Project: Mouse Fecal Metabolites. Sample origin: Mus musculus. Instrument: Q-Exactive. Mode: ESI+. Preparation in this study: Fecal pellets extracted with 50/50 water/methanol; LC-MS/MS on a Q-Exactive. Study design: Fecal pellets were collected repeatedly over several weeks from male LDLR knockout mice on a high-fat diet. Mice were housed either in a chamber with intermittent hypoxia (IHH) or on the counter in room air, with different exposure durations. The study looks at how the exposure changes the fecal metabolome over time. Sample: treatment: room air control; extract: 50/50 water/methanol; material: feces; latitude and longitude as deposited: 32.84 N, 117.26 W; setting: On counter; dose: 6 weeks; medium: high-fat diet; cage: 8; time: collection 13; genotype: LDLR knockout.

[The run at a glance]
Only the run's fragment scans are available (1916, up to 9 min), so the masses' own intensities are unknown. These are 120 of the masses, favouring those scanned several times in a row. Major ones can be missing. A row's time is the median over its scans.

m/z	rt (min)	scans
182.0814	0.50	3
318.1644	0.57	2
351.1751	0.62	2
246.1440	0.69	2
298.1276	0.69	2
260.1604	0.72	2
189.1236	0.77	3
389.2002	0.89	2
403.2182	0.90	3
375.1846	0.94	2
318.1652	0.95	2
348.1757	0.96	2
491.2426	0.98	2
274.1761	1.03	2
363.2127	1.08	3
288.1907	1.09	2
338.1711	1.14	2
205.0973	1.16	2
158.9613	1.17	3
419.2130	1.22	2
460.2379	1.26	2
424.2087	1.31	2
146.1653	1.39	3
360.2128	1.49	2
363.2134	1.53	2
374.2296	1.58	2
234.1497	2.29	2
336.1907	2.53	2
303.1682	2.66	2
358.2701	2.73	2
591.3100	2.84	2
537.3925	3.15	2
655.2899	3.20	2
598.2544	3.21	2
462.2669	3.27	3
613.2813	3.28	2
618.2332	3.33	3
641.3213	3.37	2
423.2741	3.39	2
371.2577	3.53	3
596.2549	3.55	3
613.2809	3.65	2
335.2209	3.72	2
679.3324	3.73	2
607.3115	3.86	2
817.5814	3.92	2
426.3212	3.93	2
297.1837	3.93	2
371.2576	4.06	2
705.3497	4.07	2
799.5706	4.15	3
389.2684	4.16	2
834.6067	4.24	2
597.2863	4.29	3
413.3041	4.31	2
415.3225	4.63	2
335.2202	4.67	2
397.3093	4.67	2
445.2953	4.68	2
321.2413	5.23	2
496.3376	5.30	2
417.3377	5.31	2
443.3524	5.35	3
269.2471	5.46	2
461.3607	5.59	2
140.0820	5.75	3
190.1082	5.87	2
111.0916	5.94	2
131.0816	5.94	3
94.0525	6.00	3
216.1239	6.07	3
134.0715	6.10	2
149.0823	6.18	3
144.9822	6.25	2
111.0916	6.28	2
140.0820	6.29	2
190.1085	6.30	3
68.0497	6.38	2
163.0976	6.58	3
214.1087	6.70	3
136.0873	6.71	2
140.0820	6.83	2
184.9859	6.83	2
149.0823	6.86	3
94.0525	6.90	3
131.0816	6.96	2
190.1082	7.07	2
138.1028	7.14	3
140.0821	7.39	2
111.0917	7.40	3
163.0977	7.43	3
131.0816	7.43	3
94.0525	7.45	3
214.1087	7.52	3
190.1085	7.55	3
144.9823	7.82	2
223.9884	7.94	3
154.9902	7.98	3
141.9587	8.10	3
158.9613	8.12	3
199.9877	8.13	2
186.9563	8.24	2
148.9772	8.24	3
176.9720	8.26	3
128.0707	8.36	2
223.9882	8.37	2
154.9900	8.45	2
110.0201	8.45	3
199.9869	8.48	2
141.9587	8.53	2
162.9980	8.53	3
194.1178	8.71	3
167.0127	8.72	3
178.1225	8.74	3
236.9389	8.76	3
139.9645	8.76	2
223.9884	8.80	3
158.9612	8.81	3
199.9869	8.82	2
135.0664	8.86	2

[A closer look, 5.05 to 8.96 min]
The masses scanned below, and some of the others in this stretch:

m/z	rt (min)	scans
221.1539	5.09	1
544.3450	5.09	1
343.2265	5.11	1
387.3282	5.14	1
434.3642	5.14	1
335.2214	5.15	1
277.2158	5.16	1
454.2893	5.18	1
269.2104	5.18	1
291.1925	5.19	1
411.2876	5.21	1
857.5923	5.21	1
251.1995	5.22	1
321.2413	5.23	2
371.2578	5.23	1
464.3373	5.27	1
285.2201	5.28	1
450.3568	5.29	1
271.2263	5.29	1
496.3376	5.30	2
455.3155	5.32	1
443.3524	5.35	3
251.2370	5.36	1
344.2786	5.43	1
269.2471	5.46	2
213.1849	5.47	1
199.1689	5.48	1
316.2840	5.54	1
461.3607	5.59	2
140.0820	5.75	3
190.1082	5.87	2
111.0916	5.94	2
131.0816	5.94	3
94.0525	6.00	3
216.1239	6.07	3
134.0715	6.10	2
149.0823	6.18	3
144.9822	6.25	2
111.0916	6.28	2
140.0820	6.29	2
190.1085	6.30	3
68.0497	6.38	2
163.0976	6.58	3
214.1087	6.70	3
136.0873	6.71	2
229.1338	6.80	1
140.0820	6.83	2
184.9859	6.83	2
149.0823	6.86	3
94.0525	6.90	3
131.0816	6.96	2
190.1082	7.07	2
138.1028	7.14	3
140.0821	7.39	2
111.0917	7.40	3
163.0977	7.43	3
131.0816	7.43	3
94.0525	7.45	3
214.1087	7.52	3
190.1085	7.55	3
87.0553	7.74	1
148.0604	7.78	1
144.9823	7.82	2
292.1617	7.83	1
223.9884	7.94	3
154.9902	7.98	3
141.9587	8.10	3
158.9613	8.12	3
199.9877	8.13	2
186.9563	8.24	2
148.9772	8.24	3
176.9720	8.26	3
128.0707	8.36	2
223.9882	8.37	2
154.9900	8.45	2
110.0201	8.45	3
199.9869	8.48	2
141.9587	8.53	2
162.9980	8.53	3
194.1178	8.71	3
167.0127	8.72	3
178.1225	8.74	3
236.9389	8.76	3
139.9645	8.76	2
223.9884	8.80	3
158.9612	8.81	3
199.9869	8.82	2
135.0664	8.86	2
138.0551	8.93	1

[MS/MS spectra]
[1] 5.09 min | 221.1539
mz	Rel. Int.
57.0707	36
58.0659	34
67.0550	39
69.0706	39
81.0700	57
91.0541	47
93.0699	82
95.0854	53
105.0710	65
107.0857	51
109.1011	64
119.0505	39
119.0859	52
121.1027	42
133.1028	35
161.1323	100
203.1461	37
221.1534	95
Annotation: The ion is C14H21O2+. Confidence 1.00.
Peaks:
- m/z 57.0707 C4H9+
- m/z 67.0550 C5H7+
- m/z 69.0706 C5H9+
- m/z 81.0700 C6H9+
- m/z 91.0541 C7H7+
- m/z 93.0699 C7H9+
- m/z 95.0854 C7H11+
- m/z 105.0710 C8H9+
- m/z 107.0857 C8H11+
- m/z 109.1011 C8H13+
- m/z 119.0859 C9H11+
- m/z 161.1323 C12H17+ (loss of C2H4O2)
- m/z 221.1534 precursor

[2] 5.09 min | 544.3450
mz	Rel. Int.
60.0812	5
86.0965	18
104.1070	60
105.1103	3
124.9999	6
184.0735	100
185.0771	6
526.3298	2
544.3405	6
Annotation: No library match. No formula scored well. Small ions: 104.1070 C5H14NO+, 86.0965 C5H12N+. Often a marker: 104.1070 (choline); isomers are possible.

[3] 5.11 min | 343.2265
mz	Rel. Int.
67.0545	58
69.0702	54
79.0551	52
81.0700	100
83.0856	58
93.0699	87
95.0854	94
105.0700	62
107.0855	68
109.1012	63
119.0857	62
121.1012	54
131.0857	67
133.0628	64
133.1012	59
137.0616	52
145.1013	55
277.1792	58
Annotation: The ion is C22H31O3+. Confidence 1.00.
Peaks:
- m/z 67.0545 C5H7+
- m/z 69.0702 C5H9+
- m/z 79.0551 C6H7+
- m/z 81.0700 C6H9+
- m/z 83.0856 C6H11+
- m/z 93.0699 C7H9+
- m/z 95.0854 C7H11+
- m/z 105.0700 C8H9+
- m/z 107.0855 C8H11+
- m/z 109.1012 C8H13+
- m/z 119.0857 C9H11+
- m/z 121.1012 C9H13+
- m/z 131.0857 C10H11+
- m/z 133.1012 C10H13+
- m/z 145.1013 C11H13+
- m/z 277.1792 C17H25O3+ (loss of C5H6)
Possible structures for C22H32O4 [M+H-H2O]+ (probability):
- Iloprost, CC#CCC(C)C(O)C=CC1C(O)CC2CC(=CCCCC(=O)O)CC21 (20%)
- not listed (80%)

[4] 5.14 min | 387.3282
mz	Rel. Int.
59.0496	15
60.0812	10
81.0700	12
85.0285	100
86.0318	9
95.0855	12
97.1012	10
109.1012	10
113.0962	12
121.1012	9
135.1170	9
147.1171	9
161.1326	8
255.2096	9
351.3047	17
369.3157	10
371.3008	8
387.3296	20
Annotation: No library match. Ranked ion formulas (unconfirmed): C26H43O2+, score 0.64. Assuming C26H43O2+: peaks explained: 369.3157 C26H41O+, 351.3047 C26H39+, 255.2096 C19H27+, 161.1326 C12H17+, 147.1171 C11H15+, 135.1170 C10H15+, 121.1012 C9H13+, 113.0962 C7H13O+, 109.1012 C8H13+, 97.1012 C7H13+, 95.0855 C7H11+, 85.0285 C4H5O2+, 81.0700 C6H9+, 59.0496 C3H7O+.

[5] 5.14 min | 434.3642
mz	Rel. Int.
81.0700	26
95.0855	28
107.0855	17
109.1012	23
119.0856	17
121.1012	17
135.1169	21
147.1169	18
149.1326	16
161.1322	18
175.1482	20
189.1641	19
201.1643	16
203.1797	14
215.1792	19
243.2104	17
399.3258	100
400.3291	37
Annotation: The ion is C27H48NO3+. Confidence 1.00.
Peaks:
- m/z 81.0700 C6H9+
- m/z 95.0855 C7H11+
- m/z 107.0855 C8H11+
- m/z 109.1012 C8H13+
- m/z 119.0856 C9H11+
- m/z 121.1012 C9H13+
- m/z 135.1169 C10H15+
- m/z 147.1169 C11H15+
- m/z 149.1326 C11H17+
- m/z 161.1322 C12H17+
- m/z 175.1482 C13H19+
- m/z 189.1641 C14H21+
- m/z 201.1643 C15H21+
- m/z 203.1797 C15H23+
- m/z 215.1792 C16H23+
- m/z 243.2104 C18H27+
- m/z 399.3258 C27H43O2+ (loss of H2O + NH3)

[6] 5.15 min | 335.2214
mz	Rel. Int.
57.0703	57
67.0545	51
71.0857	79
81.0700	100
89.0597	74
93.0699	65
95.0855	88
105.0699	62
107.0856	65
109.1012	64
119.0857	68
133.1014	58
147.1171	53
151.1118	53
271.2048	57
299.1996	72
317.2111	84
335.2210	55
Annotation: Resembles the [M+H-2H2O]+ spectrum of FA 18:2;O3 (m/z 293.2111); the precursor differs by +C2H2O. Ion formula C20H31O4+. The scaffold is a hypothesis.
Peaks:
- m/z 67.0545 C5H7+
- m/z 81.0700 C6H9+
- m/z 93.0699 C7H9+
- m/z 95.0855 C7H11+
- m/z 105.0699 C8H9+
- m/z 107.0856 C8H11+
- m/z 109.1012 C8H13+
- m/z 119.0857 C9H11+
- m/z 133.1014 C10H13+
- m/z 147.1171 C11H15+
- m/z 151.1118 C10H15O+
- m/z 271.2048 C19H27O+ (loss of CH2O2 + H2O)
- m/z 299.1996 C20H27O2+ (loss of 2 H2O)
- m/z 317.2111 C20H29O3+ (loss of H2O)
- m/z 335.2210 precursor

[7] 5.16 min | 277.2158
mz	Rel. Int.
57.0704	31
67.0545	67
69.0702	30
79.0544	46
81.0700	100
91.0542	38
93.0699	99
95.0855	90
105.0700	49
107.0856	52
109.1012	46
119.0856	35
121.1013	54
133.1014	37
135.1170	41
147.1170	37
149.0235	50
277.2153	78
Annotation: The ion is C18H29O2+. Confidence 1.00. Class: Fatty Acyls.
Peaks:
- m/z 57.0704 C4H9+
- m/z 67.0545 C5H7+
- m/z 69.0702 C5H9+
- m/z 79.0544 C6H7+
- m/z 81.0700 C6H9+
- m/z 91.0542 C7H7+
- m/z 93.0699 C7H9+
- m/z 95.0855 C7H11+
- m/z 105.0700 C8H9+
- m/z 107.0856 C8H11+
- m/z 109.1012 C8H13+
- m/z 119.0856 C9H11+
- m/z 121.1013 C9H13+
- m/z 133.1014 C10H13+
- m/z 135.1170 C10H15+
- m/z 147.1170 C11H15+
- m/z 277.2153 precursor

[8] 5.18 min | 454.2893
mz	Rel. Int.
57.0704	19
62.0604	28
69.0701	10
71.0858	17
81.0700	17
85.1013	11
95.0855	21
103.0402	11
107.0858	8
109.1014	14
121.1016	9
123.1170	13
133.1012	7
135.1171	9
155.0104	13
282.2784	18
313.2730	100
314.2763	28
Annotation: LPE 16:0, C21H44NO7P, [M+H]+ (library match). The spectrum gives chain length, not branching or attachment site.
Peaks:
- m/z 57.0704 C4H9+
- m/z 62.0604 C2H8NO+
- m/z 69.0701 C5H9+
- m/z 71.0858 C5H11+
- m/z 81.0700 C6H9+
- m/z 85.1013 C6H13+
- m/z 95.0855 C7H11+
- m/z 107.0858 C8H11+
- m/z 109.1014 C8H13+
- m/z 121.1016 C9H13+
- m/z 123.1170 C9H15+
- m/z 133.1012 C10H13+
- m/z 135.1171 C10H15+
- m/z 155.0104 C3H8O5P+
- m/z 282.2784 C18H36NO+
- m/z 313.2730 C19H37O3+

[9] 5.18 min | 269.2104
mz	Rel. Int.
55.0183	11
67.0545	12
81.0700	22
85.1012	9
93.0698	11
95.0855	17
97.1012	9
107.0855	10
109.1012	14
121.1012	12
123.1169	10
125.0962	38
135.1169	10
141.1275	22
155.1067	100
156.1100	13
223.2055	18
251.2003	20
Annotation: A weak lead: FA 16:2;O, C16H28O3, [M+H]+. Confidence 0.55.
Peaks:
- m/z 55.0183 C3H3O+
- m/z 67.0545 C5H7+
- m/z 81.0700 C6H9+
- m/z 85.1012 C6H13+
- m/z 93.0698 C7H9+
- m/z 95.0855 C7H11+
- m/z 97.1012 C7H13+
- m/z 107.0855 C8H11+
- m/z 109.1012 C8H13+
- m/z 121.1012 C9H13+
- m/z 123.1169 C9H15+
- m/z 125.0962 C8H13O+
- m/z 135.1169 C10H15+
- m/z 141.1275 C9H17O+
- m/z 155.1067 C9H15O2+
- m/z 223.2055 C15H27O+ (loss of CH2O2)
- m/z 251.2003 C16H27O2+ (loss of H2O)

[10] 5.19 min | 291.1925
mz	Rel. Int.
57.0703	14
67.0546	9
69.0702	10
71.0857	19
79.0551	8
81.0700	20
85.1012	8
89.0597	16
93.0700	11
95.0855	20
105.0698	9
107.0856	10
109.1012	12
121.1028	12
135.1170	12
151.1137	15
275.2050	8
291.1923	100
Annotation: Appears at about the same time as scan 9, and the two masses fit one molecule, C16H28O3, as [M+H]+ there and [M+Na]+ here. Without that clue: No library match. No formula scored well. Small ions: 135.1170 C10H15+, 109.1012 C8H13+, 107.0856 C8H11+, 95.0855 C7H11+, 93.0700 C7H9+, 89.0597 C4H9O2+, 85.1012 C6H13+, 81.0700 C6H9+, 79.0551 C6H7+, 71.0857 C5H11+, 69.0702 C5H9+, 67.0546 C5H7+, 57.0703 C4H9+. Often a marker: 89.0597 (polyethylene glycol unit); isomers are possible.

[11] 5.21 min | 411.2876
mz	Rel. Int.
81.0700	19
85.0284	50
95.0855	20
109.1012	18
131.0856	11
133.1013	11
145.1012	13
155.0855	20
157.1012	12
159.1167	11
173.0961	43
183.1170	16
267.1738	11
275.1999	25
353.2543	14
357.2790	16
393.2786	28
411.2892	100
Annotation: The ion is C27H39O3+. This scan alone may not settle the call. Confidence 0.93.
Peaks:
- m/z 81.0700 C6H9+
- m/z 85.0284 C4H5O2+
- m/z 95.0855 C7H11+
- m/z 109.1012 C8H13+
- m/z 131.0856 C10H11+
- m/z 133.1013 C10H13+
- m/z 145.1012 C11H13+
- m/z 155.0855 C12H11+
- m/z 157.1012 C12H13+
- m/z 159.1167 C12H15+
- m/z 173.0961 C12H13O+
- m/z 183.1170 C14H15+
- m/z 267.1738 C19H23O+
- m/z 275.1999 C18H27O2+
- m/z 357.2790 C24H37O2+ (loss of C3H2O)
- m/z 393.2786 C27H37O2+ (loss of H2O)
- m/z 411.2892 precursor

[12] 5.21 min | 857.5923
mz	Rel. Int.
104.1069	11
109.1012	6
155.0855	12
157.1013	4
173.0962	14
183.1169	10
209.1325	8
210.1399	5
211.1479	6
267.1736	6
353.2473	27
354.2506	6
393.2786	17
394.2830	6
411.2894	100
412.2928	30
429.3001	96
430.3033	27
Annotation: Tentative composition C54H81O8+. Confidence 0.88. Class: Steroids and steroid derivatives. This ion alone may not settle the call.
Peaks:
- m/z 109.1012 C8H13+
- m/z 155.0855 C12H11+
- m/z 157.1013 C12H13+
- m/z 173.0962 C12H13O+
- m/z 183.1169 C14H15+
- m/z 209.1325 C16H17+
- m/z 211.1479 C16H19+
- m/z 267.1736 C19H23O+
- m/z 353.2473 C24H33O2+
- m/z 393.2786 C27H37O2+
- m/z 411.2894 C27H39O3+
- m/z 429.3001 C27H41O4+

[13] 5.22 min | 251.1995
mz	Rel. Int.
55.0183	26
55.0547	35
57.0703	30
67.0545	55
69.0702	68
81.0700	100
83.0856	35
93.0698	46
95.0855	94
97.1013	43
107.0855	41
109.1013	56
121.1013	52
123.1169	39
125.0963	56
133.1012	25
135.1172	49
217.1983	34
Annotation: Appears at about the same time as scan 9, and the two masses fit one molecule, C16H28O3, as [M+H]+ there and [M+H-H2O]+ here. The ion is then C16H27O2+.
Peaks:
- m/z 55.0183 C3H3O+
- m/z 55.0547 C4H7+
- m/z 57.0703 C4H9+
- m/z 67.0545 C5H7+
- m/z 69.0702 C5H9+
- m/z 81.0700 C6H9+
- m/z 83.0856 C6H11+
- m/z 93.0698 C7H9+
- m/z 95.0855 C7H11+
- m/z 97.1013 C7H13+
- m/z 107.0855 C8H11+
- m/z 109.1013 C8H13+
- m/z 121.1013 C9H13+
- m/z 123.1169 C9H15+
- m/z 125.0963 C8H13O+
- m/z 133.1012 C10H13+
- m/z 135.1172 C10H15+

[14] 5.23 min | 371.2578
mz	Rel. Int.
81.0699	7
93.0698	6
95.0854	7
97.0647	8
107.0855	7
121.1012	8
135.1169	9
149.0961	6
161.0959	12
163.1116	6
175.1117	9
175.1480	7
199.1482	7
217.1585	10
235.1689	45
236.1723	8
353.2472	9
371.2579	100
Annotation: The ion is C24H35O3+. Confidence 1.00. Class: Steroids and steroid derivatives.
Peaks:
- m/z 81.0699 C6H9+
- m/z 93.0698 C7H9+
- m/z 95.0854 C7H11+
- m/z 97.0647 C6H9O+
- m/z 107.0855 C8H11+
- m/z 121.1012 C9H13+
- m/z 135.1169 C10H15+
- m/z 149.0961 C10H13O+
- m/z 161.0959 C11H13O+
- m/z 163.1116 C11H15O+
- m/z 175.1117 C12H15O+
- m/z 175.1480 C13H19+
- m/z 199.1482 C15H19+
- m/z 217.1585 C15H21O+
- m/z 235.1689 C15H23O2+
- m/z 353.2472 C24H33O2+ (loss of H2O)
- m/z 371.2579 precursor

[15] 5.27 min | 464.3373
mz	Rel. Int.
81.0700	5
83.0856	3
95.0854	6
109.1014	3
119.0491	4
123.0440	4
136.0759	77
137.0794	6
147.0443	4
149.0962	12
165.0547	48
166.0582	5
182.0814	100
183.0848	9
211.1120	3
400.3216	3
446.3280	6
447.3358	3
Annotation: Ion C27H46NO5+, likely [M+H]+ of C27H45NO5; structure open. Confidence 0.99. Class: Carboxylic acids and derivatives.
Peaks:
- m/z 81.0700 C6H9+
- m/z 95.0854 C7H11+
- m/z 136.0759 C8H10NO+
- m/z 149.0962 C10H13O+
- m/z 165.0547 C9H9O3+
- m/z 182.0814 C9H12NO3+
- m/z 446.3280 C27H44NO4+ (loss of H2O)

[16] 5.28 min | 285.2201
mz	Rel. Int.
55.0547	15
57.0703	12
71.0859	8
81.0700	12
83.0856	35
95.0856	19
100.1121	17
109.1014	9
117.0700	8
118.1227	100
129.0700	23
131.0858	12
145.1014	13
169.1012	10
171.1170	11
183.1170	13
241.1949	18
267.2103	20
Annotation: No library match. No formula scored well. Losses from the precursor: H2O to 267.2103. Small ions: 171.1170 C13H15+, 169.1012 C13H13+, 145.1014 C11H13+, 131.0858 C10H11+, 129.0700 C10H9+, 117.0700 C9H9+, 109.1014 C8H13+, 95.0856 C7H11+, 83.0856 C6H11+, 81.0700 C6H9+, 71.0859 C5H11+, 57.0703 C4H9+, 55.0547 C4H7+.

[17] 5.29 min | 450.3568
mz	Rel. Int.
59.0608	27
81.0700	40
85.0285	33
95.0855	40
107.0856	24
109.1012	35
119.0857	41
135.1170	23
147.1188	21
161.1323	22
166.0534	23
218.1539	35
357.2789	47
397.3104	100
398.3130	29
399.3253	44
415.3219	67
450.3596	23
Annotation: The ion is C27H48NO4+. Confidence 0.91.
Peaks:
- m/z 81.0700 C6H9+
- m/z 85.0285 C4H5O2+
- m/z 95.0855 C7H11+
- m/z 107.0856 C8H11+
- m/z 109.1012 C8H13+
- m/z 119.0857 C9H11+
- m/z 135.1170 C10H15+
- m/z 161.1323 C12H17+
- m/z 218.1539 C14H20NO+
- m/z 357.2789 C24H37O2+
- m/z 397.3104 C27H41O2+ (loss of 2 H2O + NH3)
- m/z 415.3219 C27H43O3+ (loss of H2O + NH3)
- m/z 450.3596 precursor

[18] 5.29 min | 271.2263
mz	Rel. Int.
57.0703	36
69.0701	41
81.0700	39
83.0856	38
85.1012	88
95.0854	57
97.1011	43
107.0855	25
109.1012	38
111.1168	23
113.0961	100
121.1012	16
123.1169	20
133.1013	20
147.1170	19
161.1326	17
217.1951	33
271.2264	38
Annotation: Ion C16H31O3+, likely [M+H]+ of C16H30O3; structure open. Confidence 0.88.
Peaks:
- m/z 57.0703 C4H9+
- m/z 69.0701 C5H9+
- m/z 81.0700 C6H9+
- m/z 83.0856 C6H11+
- m/z 85.1012 C6H13+
- m/z 95.0854 C7H11+
- m/z 97.1011 C7H13+
- m/z 107.0855 C8H11+
- m/z 109.1012 C8H13+
- m/z 111.1168 C8H15+
- m/z 113.0961 C7H13O+
- m/z 121.1012 C9H13+
- m/z 123.1169 C9H15+
- m/z 133.1013 C10H13+
- m/z 147.1170 C11H15+
- m/z 217.1951 C16H25+ (loss of 3 H2O)
- m/z 271.2264 precursor

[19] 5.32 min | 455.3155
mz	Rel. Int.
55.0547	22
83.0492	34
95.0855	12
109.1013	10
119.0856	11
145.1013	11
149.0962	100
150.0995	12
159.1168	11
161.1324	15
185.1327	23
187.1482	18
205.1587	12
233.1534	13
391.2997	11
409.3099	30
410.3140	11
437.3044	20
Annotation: The ion is C29H43O4+. Confidence 0.97.
Peaks:
- m/z 55.0547 C4H7+
- m/z 83.0492 C5H7O+
- m/z 95.0855 C7H11+
- m/z 109.1013 C8H13+
- m/z 119.0856 C9H11+
- m/z 145.1013 C11H13+
- m/z 149.0962 C10H13O+
- m/z 159.1168 C12H15+
- m/z 161.1324 C12H17+
- m/z 185.1327 C14H17+
- m/z 187.1482 C14H19+
- m/z 205.1587 C14H21O+
- m/z 233.1534 C15H21O2+
- m/z 391.2997 C28H39O+ (loss of CH2O2 + H2O)
- m/z 409.3099 C28H41O2+ (loss of CH2O2)
- m/z 437.3044 C29H41O3+ (loss of H2O)

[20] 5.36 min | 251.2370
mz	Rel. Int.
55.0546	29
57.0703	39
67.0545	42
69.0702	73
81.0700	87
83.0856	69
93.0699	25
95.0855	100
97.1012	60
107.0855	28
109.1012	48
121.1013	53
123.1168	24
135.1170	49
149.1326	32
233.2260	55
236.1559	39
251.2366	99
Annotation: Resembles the [M+H-H2O]+ spectrum of FA 18:1 (m/z 265.2526); the precursor differs by -CH2. Ion formula C17H31O+.
Peaks:
- m/z 55.0546 C4H7+
- m/z 57.0703 C4H9+
- m/z 67.0545 C5H7+
- m/z 69.0702 C5H9+
- m/z 81.0700 C6H9+
- m/z 83.0856 C6H11+
- m/z 93.0699 C7H9+
- m/z 95.0855 C7H11+
- m/z 97.1012 C7H13+
- m/z 107.0855 C8H11+
- m/z 109.1012 C8H13+
- m/z 121.1013 C9H13+
- m/z 123.1168 C9H15+
- m/z 135.1170 C10H15+
- m/z 149.1326 C11H17+
- m/z 233.2260 C17H29+ (loss of H2O)
- m/z 251.2366 precursor

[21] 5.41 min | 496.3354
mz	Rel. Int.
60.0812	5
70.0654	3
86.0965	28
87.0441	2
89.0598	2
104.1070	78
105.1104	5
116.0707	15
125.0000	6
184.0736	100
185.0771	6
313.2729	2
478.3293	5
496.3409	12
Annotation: Lipid LPC 16:0 (C24H50NO7P, [M+H]+), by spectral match. (lysophosphatidylcholine).
Peaks:
- m/z 60.0812 C3H10N+
- m/z 86.0965 C5H12N+
- m/z 104.1070 C5H14NO+
- m/z 125.0000 C2H6O4P+
- m/z 184.0736 C5H15NO4P+
- m/z 313.2729 C19H37O3+
- m/z 478.3293 C24H49NO6P+ (loss of H2O)
- m/z 496.3409 precursor

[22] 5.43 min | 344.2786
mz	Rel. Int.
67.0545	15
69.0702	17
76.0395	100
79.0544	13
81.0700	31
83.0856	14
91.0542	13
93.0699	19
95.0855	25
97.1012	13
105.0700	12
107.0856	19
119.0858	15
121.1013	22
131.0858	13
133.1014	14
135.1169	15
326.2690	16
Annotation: The ion is C19H38NO4+. Confidence 1.00. Class: Carboxylic acids and derivatives.
Peaks:
- m/z 67.0545 C5H7+
- m/z 69.0702 C5H9+
- m/z 76.0395 C2H6NO2+
- m/z 79.0544 C6H7+
- m/z 81.0700 C6H9+
- m/z 83.0856 C6H11+
- m/z 91.0542 C7H7+
- m/z 93.0699 C7H9+
- m/z 95.0855 C7H11+
- m/z 97.1012 C7H13+
- m/z 105.0700 C8H9+
- m/z 107.0856 C8H11+
- m/z 119.0858 C9H11+
- m/z 121.1013 C9H13+
- m/z 131.0858 C10H11+
- m/z 133.1014 C10H13+
- m/z 135.1169 C10H15+
- m/z 326.2690 C19H36NO3+ (loss of H2O)

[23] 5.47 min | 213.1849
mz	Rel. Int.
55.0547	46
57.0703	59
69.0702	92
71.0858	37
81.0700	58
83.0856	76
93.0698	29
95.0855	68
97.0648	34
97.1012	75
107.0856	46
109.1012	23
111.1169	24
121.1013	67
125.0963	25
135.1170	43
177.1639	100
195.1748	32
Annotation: The ion is C13H25O2+. Confidence 1.00.
Peaks:
- m/z 55.0547 C4H7+
- m/z 57.0703 C4H9+
- m/z 69.0702 C5H9+
- m/z 71.0858 C5H11+
- m/z 81.0700 C6H9+
- m/z 83.0856 C6H11+
- m/z 93.0698 C7H9+
- m/z 95.0855 C7H11+
- m/z 97.0648 C6H9O+
- m/z 97.1012 C7H13+
- m/z 107.0856 C8H11+
- m/z 109.1012 C8H13+
- m/z 111.1169 C8H15+
- m/z 125.0963 C8H13O+ (loss of C5H12O)
- m/z 135.1170 C10H15+
- m/z 177.1639 C13H21+ (loss of 2 H2O)
- m/z 195.1748 C13H23O+ (loss of H2O)
Possible structures (probability):
- 13-Hydroxytridecanoic acid, O=C(O)CCCCCCCCCCCCO as [M+H-H2O]+ (4%)
- delta-Tridecalactone, CCCCCCCCC1CCCC(=O)O1 as [M+H]+ (4%)
- 8-hydroxytridecanoic acid, CCCCCC(O)CCCCCCC(=O)O as [M+H-H2O]+ (3%)
- not listed (89%)

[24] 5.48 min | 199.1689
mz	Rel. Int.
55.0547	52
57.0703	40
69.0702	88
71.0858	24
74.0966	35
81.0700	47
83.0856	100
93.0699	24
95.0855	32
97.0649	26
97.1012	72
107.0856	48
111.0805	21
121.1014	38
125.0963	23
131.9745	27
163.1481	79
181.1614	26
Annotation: The ion is C12H23O2+. Confidence 1.00.
Peaks:
- m/z 55.0547 C4H7+
- m/z 57.0703 C4H9+
- m/z 69.0702 C5H9+
- m/z 71.0858 C5H11+
- m/z 81.0700 C6H9+
- m/z 83.0856 C6H11+
- m/z 93.0699 C7H9+
- m/z 95.0855 C7H11+
- m/z 97.0649 C6H9O+
- m/z 97.1012 C7H13+
- m/z 107.0856 C8H11+
- m/z 111.0805 C7H11O+ (loss of C5H12O)
- m/z 121.1014 C9H13+
- m/z 125.0963 C8H13O+ (loss of C4H10O)
- m/z 163.1481 C12H19+ (loss of 2 H2O)

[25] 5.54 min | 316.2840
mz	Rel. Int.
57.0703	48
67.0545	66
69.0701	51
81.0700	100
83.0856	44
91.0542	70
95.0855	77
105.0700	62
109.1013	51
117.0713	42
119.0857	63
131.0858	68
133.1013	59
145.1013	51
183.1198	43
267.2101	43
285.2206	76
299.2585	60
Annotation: Tentative composition C18H38NO3+. Confidence 0.66.
Peaks:
- m/z 57.0703 C4H9+
- m/z 67.0545 C5H7+
- m/z 69.0701 C5H9+
- m/z 81.0700 C6H9+
- m/z 83.0856 C6H11+
- m/z 91.0542 C7H7+
- m/z 95.0855 C7H11+
- m/z 105.0700 C8H9+
- m/z 109.1013 C8H13+
- m/z 119.0857 C9H11+
- m/z 131.0858 C10H11+
- m/z 133.1013 C10H13+
- m/z 145.1013 C11H13+
- m/z 299.2585 C18H35O3+ (loss of NH3)

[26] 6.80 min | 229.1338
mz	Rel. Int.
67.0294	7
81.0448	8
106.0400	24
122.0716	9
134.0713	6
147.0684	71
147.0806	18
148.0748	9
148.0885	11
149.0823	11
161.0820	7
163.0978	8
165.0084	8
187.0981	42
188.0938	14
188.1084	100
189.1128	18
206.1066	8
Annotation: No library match. Ranked ion formulas (unconfirmed): C14H17N2O+, score 0.89. The first would be C14H16N2O as [M+H]+. Assuming C14H17N2O+: assigned product ions: 188.1084 C12H14NO+, 148.0748 C9H10NO+, 147.0806 C10H11O+, 81.0448 C4H5N2+, 67.0294 C3H3N2+.

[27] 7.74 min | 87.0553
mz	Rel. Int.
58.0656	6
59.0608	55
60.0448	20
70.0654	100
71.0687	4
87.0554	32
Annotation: Ion C3H7N2O+, likely [M+H]+ of C3H6N2O; structure open.

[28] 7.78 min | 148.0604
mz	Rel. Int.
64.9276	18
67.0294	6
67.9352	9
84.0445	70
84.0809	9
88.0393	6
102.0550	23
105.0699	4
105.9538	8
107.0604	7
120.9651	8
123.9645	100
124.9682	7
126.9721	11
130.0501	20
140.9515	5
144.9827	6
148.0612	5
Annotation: Likely glutamic acid, NC(CCC(=O)O)C(=O)O (C5H9NO4, [M+H]+).

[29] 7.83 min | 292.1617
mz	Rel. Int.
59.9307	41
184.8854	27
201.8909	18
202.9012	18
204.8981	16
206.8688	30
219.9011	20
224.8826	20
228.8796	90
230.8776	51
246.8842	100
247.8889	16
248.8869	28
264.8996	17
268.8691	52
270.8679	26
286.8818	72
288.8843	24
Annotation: Reads as inorganic or metal-containing ion. Confidence 0.80.

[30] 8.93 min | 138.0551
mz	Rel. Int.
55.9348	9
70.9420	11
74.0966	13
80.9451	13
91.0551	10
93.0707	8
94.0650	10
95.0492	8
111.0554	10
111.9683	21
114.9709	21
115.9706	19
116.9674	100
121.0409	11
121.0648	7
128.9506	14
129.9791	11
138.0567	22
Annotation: Tentative composition C7H8NO2+. Possibly formed in the source. Some main peaks are unassigned, so the spectrum may be mixed.

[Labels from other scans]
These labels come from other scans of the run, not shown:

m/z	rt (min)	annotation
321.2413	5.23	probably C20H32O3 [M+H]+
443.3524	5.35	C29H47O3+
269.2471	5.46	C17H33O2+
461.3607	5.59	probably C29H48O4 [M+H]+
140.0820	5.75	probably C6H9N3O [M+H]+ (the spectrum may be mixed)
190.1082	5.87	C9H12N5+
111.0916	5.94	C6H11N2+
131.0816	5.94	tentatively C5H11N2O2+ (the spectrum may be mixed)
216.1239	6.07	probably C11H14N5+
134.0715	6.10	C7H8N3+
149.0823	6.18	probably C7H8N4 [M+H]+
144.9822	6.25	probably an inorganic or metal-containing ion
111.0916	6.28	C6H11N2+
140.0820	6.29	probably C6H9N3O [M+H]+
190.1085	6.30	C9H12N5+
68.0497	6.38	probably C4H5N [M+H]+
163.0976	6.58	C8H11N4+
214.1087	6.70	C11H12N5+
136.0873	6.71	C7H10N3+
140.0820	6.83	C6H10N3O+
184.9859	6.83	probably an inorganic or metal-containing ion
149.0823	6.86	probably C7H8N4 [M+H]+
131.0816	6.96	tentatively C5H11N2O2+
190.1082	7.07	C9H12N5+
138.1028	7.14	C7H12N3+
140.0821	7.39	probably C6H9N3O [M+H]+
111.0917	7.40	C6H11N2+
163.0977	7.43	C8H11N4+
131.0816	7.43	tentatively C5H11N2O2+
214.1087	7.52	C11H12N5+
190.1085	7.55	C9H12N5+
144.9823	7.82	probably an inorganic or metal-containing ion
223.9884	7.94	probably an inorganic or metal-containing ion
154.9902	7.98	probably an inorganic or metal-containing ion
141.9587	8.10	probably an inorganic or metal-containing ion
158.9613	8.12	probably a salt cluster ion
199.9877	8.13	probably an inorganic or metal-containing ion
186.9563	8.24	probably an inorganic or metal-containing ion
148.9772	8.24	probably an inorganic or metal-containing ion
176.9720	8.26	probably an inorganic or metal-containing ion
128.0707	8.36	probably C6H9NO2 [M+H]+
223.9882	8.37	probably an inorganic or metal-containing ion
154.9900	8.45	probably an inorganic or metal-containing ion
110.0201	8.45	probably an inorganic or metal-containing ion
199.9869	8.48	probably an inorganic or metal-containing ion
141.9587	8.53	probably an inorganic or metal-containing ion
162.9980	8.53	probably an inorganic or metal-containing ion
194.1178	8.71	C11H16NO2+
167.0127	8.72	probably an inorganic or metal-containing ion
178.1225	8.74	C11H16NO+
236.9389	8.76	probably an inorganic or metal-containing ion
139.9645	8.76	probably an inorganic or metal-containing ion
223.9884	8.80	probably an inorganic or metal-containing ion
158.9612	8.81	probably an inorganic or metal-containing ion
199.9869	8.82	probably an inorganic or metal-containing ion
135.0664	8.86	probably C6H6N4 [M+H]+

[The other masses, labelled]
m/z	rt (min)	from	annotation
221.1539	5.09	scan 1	C14H21O2+
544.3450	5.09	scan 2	unassigned
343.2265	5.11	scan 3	C22H31O3+
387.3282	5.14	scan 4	unassigned
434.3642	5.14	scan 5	C27H48NO3+
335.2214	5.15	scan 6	C20H31O4+
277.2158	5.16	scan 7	C18H29O2+
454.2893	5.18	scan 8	putatively LPE 16:0, C21H44NO7P [M+H]+
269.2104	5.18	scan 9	tentatively FA 16:2;O, C16H28O3 [M+H]+
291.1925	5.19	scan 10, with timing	probably [M+Na]+ of the molecule that gives 269.2104 (tentatively FA 16:2;O)
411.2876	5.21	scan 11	probably C27H39O3+
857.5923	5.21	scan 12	tentatively C54H81O8+
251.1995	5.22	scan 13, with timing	probably [M+H-H2O]+ of the molecule that gives 269.2104 (tentatively FA 16:2;O)
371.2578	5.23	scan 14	C24H35O3+
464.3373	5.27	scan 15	probably C27H45NO5 [M+H]+
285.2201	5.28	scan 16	unassigned
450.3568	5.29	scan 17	C27H48NO4+
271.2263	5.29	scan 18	probably C16H30O3 [M+H]+
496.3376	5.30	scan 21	putatively LPC 16:0, C24H50NO7P [M+H]+
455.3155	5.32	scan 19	C29H43O4+
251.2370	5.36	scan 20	C17H31O+
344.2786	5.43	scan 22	C19H38NO4+
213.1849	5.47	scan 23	C13H25O2+
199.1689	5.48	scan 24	C12H23O2+
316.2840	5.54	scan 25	tentatively C18H38NO3+
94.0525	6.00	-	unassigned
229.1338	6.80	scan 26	unassigned
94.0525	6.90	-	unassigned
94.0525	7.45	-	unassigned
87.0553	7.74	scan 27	probably C3H6N2O [M+H]+
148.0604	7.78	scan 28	likely glutamic acid, C5H9NO4 [M+H]+
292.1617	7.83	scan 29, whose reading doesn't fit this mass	unassigned
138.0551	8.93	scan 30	tentatively C7H8NO2+ (the spectrum may be mixed)

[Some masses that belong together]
- At 5.18 min, 3 masses probably come from one molecule, tentatively FA 16:2;O (C16H28O3): 269.2104 [M+H]+, 291.1925 [M+Na]+ and 251.1995 [M+H-H2O]+.